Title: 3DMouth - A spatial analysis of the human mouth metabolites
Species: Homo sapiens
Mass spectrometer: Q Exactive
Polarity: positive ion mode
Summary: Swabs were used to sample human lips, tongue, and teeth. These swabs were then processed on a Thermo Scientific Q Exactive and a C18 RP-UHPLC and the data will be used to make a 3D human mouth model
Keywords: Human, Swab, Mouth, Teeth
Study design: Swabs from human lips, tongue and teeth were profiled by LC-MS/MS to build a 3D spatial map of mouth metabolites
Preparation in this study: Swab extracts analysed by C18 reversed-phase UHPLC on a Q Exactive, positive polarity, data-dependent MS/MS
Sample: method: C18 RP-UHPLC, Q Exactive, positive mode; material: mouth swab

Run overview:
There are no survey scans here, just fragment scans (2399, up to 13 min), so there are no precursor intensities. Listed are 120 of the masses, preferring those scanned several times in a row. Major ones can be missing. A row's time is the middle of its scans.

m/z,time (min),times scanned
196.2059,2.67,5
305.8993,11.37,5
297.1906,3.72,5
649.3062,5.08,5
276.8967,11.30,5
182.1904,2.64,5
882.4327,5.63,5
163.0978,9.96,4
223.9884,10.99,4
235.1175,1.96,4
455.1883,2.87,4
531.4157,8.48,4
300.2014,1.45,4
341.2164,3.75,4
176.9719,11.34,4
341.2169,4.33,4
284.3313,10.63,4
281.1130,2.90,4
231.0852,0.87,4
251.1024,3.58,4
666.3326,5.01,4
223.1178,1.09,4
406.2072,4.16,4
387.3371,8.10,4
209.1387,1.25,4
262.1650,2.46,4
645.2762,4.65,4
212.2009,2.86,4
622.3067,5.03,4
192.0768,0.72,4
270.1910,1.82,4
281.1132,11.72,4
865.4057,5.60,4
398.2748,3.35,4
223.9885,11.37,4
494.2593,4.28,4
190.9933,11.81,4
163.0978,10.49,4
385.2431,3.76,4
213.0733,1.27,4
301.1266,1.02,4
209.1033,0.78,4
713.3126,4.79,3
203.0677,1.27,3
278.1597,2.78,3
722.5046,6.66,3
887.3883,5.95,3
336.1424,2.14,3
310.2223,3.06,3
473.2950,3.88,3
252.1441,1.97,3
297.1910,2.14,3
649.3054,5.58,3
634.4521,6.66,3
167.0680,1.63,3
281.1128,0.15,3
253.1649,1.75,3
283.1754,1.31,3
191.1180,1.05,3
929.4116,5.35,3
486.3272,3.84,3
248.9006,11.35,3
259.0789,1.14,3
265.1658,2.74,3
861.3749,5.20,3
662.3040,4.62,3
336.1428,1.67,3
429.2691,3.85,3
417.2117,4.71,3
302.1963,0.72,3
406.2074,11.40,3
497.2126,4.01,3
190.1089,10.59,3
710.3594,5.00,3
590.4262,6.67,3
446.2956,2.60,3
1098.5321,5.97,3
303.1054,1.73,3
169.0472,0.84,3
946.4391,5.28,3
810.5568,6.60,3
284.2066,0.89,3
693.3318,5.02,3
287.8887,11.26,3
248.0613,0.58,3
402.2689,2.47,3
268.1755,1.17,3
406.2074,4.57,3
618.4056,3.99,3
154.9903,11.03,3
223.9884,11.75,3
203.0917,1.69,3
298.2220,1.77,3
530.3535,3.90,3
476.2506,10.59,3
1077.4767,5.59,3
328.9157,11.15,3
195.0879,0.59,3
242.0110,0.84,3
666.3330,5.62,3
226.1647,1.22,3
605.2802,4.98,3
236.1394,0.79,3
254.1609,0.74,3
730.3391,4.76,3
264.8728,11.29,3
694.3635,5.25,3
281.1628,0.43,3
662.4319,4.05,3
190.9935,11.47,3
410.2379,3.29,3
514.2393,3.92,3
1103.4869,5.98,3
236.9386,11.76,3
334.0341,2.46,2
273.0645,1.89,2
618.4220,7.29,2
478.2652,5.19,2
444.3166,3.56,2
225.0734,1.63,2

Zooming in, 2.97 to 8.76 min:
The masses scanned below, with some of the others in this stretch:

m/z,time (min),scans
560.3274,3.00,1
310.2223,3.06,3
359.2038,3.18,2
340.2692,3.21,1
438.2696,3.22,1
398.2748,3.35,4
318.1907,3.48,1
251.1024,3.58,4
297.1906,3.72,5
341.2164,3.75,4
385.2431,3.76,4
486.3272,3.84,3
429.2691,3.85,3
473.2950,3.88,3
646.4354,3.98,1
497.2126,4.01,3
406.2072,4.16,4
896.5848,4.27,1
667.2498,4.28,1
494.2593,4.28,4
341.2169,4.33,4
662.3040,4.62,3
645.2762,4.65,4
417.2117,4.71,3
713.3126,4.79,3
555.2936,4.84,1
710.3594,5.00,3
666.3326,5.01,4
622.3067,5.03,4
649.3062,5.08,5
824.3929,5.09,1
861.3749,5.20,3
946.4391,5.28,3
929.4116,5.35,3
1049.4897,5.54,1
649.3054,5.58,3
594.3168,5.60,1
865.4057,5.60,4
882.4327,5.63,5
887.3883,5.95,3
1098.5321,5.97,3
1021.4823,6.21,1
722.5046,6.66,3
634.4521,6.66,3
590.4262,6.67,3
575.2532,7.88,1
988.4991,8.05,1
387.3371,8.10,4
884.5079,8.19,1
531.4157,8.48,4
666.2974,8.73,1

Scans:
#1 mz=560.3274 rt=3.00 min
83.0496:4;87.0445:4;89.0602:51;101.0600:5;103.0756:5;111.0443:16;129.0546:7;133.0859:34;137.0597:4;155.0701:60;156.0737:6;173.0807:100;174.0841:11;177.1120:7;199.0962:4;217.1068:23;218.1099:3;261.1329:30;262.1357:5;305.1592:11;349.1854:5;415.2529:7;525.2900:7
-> [M+NH4]+ of C24H46O13; a weak lead is O=C(O)CCCCC(=O)OCCOCCOCCOCCOCCOCCOCCOCCOCCO or something close to it.
Assigned peaks:
  m/z 83.0496 C5H7O+
  m/z 89.0602 C4H9O2+
  m/z 101.0600 C5H9O2+
  m/z 103.0756 C5H11O2+
  m/z 111.0443 C6H7O2+
  m/z 129.0546 C6H9O3+
  m/z 177.1120 C8H17O4+
  m/z 217.1068 C10H17O5+
  m/z 261.1329 C12H21O6+
  m/z 305.1592 C14H25O7+
  m/z 415.2529 C18H39O10+
  m/z 525.2900 C24H45O12+ (H2O + NH3 lost)
Ranked candidates for C24H46O13 [M+NH4]+:
  O=C(O)CCCCC(=O)OCCOCCOCCOCCOCCOCCOCCOCCOCCO (41%)
  something else (59%)

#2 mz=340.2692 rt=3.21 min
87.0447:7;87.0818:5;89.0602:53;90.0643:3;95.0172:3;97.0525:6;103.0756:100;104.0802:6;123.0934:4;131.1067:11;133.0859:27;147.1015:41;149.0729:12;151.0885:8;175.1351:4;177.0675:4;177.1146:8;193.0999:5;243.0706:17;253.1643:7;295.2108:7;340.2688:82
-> Ion C16H38NO6+, likely [M+NH4]+ of C16H34O6; structure open.
Assigned peaks:
  m/z 87.0447 C4H7O2+
  m/z 89.0602 C4H9O2+
  m/z 103.0756 C5H11O2+
  m/z 131.1067 C7H15O2+
  m/z 147.1015 C7H15O3+
  m/z 253.1643 C11H25O6+ (C5H13N lost)
  m/z 295.2108 C14H31O6+ (C2H7N lost)
  m/z 340.2688 precursor
Ranked candidates for C16H34O6 [M+NH4]+:
  CCCCCOCCOCCOCCOCCOCCOC (14%)
  CC(C)OCCOCCOCCOCCOCCOC(C)C (5%)
  CCC(C)COCCOCCOCCOCCOCCOC (4%)
  something else (77%)

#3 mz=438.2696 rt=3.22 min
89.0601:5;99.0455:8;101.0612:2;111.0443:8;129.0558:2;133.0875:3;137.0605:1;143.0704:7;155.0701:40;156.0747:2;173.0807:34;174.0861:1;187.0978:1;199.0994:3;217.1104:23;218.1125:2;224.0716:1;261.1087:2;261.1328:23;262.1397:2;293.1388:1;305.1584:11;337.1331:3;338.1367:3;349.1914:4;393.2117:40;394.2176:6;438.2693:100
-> Neutral losses: C2H7N to 393.2117. Formula candidates: C20H40NO9+ 0.54; C24H40NO4S+ 0.09. Under C20H40NO9+: assigned ions: 393.2117 C18H33O9+, 261.1328 C12H21O6+, 143.0704 C7H11O3+, 129.0558 C6H9O3+, 111.0443 C6H7O2+, 89.0601 C4H9O2+. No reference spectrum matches.

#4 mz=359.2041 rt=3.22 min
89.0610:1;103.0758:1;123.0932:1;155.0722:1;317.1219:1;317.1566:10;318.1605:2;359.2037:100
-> Ion C16H32NaO7+, likely [M+Na]+ of C16H32O7; structure open.
Assigned peaks:
  m/z 103.0758 C5H11O2+
  m/z 317.1566 C13H26NaO7+ (C3H6 lost)
  m/z 359.2037 precursor
Ranked candidates for C16H32O7 [M+Na]+:
  C=CCOCCOCCOCCOCCOCCOCCOC (28%)
  COCCOCCOCCOCCOCCCC(=O)OC(C)C (in silico) (3%)
  something else (69%)

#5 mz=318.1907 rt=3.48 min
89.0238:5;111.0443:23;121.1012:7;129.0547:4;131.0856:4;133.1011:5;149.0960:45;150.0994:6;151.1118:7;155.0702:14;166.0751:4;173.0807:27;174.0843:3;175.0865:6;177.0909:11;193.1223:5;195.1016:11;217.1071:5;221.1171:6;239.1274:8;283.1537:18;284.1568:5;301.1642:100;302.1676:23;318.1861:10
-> Ion formula probably C15H28NO6+.
Assigned peaks:
  m/z 89.0238 C3H5O3+
  m/z 111.0443 C6H7O2+
  m/z 121.1012 C9H13+
  m/z 149.0960 C10H13O+
  m/z 151.1118 C10H15O+
  m/z 193.1223 C12H17O2+
  m/z 217.1071 C10H17O5+
  m/z 221.1171 C13H17O3+
  m/z 239.1274 C13H19O4+
  m/z 283.1537 C15H23O5+ (H2O + NH3 lost)
  m/z 301.1642 C15H25O6+ (NH3 lost)

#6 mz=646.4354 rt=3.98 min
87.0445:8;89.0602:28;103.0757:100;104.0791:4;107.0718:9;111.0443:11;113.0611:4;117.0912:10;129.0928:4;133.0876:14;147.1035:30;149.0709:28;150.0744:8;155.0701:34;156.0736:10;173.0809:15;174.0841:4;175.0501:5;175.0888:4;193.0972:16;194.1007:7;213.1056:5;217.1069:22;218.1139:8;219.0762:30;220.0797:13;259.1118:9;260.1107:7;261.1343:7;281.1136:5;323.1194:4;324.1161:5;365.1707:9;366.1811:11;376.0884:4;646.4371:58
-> By mass alone: 111.0443 C6H7O2+, 103.0757 C5H11O2+, 89.0602 C4H9O2+, 87.0445 C4H7O2+. No formula scored well. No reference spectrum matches.

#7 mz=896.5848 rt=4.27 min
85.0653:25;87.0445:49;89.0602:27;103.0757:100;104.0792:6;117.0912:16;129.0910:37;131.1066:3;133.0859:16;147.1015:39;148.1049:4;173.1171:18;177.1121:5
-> By mass alone: 103.0757 C5H11O2+, 89.0602 C4H9O2+, 87.0445 C4H7O2+, 85.0653 C5H9O+. No formula scored well. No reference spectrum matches.

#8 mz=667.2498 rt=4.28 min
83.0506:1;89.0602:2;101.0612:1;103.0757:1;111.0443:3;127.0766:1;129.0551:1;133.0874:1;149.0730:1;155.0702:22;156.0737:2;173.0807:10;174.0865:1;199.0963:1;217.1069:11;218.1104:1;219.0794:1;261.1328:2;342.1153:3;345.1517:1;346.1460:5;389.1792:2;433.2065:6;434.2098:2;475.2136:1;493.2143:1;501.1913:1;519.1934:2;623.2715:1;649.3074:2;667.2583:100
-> By mass alone: 103.0757 C5H11O2+, 89.0602 C4H9O2+. Formula candidates: C34H39N2O12+ 0.08. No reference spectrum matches.

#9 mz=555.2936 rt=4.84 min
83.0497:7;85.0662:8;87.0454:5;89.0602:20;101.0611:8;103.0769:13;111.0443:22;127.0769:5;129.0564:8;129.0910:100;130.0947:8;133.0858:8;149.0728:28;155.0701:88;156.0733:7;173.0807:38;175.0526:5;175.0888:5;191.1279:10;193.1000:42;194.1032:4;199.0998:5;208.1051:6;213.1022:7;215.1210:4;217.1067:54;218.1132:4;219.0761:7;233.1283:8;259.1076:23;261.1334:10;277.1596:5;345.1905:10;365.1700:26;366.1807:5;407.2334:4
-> By mass alone: 89.0602 C4H9O2+, 83.0497 C5H7O+. No formula scored well. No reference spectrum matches.

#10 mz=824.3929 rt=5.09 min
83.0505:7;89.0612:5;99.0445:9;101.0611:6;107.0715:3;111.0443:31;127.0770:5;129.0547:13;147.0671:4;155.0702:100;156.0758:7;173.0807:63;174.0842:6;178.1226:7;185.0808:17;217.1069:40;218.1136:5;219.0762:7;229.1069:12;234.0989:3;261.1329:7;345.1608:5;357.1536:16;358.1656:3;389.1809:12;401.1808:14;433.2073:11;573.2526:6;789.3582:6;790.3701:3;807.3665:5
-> By mass alone: 111.0443 C6H7O2+, 99.0445 C5H7O2+. No formula scored well. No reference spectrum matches.

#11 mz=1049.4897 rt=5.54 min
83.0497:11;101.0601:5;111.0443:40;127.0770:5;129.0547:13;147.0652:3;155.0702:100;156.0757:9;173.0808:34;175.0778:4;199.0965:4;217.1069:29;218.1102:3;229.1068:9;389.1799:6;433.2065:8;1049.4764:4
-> By mass alone: 101.0601 C5H9O2+, 83.0497 C5H7O+. No formula scored well. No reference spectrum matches.

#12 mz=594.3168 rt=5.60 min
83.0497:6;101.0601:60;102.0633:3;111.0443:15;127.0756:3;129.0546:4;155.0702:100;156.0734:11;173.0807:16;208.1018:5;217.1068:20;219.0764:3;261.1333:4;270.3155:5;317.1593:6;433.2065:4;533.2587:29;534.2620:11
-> By mass alone: 101.0601 C5H9O2+, 83.0497 C5H7O+. No formula scored well. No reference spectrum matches.

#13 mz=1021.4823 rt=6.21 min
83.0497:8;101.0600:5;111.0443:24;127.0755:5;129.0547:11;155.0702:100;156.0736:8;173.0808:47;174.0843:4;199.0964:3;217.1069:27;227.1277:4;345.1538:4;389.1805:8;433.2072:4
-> By mass alone: 101.0600 C5H9O2+, 83.0497 C5H7O+. No formula scored well. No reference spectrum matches.

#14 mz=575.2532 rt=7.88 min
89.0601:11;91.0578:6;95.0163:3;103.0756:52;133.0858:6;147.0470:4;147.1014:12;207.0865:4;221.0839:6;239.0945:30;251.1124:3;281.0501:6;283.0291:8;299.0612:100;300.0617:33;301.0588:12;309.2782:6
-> By mass alone: 103.0756 C5H11O2+, 89.0601 C4H9O2+. No formula scored well. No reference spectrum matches.

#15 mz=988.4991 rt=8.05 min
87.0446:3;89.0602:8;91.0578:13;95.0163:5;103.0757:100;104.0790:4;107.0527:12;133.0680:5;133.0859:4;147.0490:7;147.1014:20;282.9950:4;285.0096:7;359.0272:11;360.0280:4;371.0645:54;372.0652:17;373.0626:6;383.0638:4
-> By mass alone: 103.0757 C5H11O2+, 89.0602 C4H9O2+. No formula scored well. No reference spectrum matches.

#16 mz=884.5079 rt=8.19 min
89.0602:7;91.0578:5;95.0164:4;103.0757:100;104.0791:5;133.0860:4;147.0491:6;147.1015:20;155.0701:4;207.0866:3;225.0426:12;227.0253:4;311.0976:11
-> By mass alone: 103.0757 C5H11O2+, 89.0602 C4H9O2+. No formula scored well. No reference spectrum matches.

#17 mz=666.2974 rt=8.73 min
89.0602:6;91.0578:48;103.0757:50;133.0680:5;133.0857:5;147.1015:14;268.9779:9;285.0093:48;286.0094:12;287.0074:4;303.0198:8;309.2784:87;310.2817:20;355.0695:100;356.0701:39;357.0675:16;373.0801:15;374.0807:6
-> By mass alone: 103.0757 C5H11O2+, 89.0602 C4H9O2+. No formula scored well. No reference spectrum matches.

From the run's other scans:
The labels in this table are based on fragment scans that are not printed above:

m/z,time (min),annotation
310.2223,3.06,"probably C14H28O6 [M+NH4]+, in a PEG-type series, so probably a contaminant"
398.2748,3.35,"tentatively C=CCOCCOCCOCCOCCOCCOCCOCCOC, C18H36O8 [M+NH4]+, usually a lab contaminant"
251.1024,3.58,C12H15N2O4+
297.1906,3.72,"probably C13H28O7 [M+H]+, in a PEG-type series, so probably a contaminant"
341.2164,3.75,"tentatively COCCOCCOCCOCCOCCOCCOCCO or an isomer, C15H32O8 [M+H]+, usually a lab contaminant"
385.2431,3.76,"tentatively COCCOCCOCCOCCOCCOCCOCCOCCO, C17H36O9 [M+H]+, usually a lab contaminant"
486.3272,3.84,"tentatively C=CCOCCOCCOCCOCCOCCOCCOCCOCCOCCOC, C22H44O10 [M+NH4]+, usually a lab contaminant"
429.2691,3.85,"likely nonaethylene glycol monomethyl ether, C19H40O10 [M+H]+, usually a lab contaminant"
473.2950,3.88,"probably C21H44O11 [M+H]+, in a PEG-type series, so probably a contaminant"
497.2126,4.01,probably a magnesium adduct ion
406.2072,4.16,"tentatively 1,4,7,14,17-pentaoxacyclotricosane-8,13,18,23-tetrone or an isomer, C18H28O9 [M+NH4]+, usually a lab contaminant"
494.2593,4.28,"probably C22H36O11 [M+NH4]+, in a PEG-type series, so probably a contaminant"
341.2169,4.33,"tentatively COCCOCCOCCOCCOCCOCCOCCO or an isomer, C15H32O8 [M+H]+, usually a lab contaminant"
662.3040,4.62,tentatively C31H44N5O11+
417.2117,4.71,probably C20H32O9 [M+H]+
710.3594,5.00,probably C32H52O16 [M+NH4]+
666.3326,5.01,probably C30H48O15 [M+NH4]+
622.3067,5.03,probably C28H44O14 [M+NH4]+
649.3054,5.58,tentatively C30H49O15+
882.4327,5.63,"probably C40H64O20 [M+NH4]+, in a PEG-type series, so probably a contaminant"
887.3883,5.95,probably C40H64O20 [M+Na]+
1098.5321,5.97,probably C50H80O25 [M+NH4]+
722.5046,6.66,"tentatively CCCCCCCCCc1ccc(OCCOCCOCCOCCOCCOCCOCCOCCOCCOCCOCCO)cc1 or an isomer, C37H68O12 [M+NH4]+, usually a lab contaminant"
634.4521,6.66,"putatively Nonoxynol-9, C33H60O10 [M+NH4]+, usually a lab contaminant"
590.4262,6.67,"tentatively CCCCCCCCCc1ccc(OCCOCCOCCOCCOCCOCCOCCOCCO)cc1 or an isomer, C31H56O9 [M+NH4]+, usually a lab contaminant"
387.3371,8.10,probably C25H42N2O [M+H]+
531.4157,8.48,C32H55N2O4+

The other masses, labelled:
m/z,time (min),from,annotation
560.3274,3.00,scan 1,"tentatively O=C(O)CCCCC(=O)OCCOCCOCCOCCOCCOCCOCCOCCOCCO or an isomer, C24H46O13 [M+NH4]+, usually a lab contaminant"
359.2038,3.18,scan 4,probably C16H32O7 [M+Na]+
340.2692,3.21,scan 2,probably C16H34O6 [M+NH4]+
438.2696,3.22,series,"probably an ethoxylated polymer, in a series with steps of C2H4O"
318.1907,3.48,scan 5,tentatively C15H28NO6+
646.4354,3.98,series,"probably an ethoxylated polymer, in a series with steps of C2H4O"
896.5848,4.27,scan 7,not assigned
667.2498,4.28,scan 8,not assigned
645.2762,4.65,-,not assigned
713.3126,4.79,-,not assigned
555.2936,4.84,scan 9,not assigned
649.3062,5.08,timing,probably [M+H]+ of the molecule that gives 666.3326 (C30H48O15)
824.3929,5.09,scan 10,not assigned
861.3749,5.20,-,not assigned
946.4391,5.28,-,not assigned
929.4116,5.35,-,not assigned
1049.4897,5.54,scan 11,not assigned
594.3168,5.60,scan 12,not assigned
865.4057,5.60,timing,"probably [M+H]+ of the molecule that gives 882.4327 (C40H64O20), in a PEG-type series, so probably a contaminant"
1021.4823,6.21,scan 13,not assigned
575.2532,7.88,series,"probably an ethoxylated polymer, in a series with steps of C2H4O"
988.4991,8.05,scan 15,not assigned
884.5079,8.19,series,"probably an ethoxylated polymer, in a series with steps of C2H4O"
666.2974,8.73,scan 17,not assigned

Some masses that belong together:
- At 5.01 min, 2 masses probably come from one molecule, C30H48O15: 666.3326 [M+NH4]+ and 649.3062 [M+H]+.
- At 5.63 min, 2 masses probably come from one molecule, C40H64O20, in a PEG-type series, so probably a contaminant: 882.4327 [M+NH4]+ and 865.4057 [M+H]+.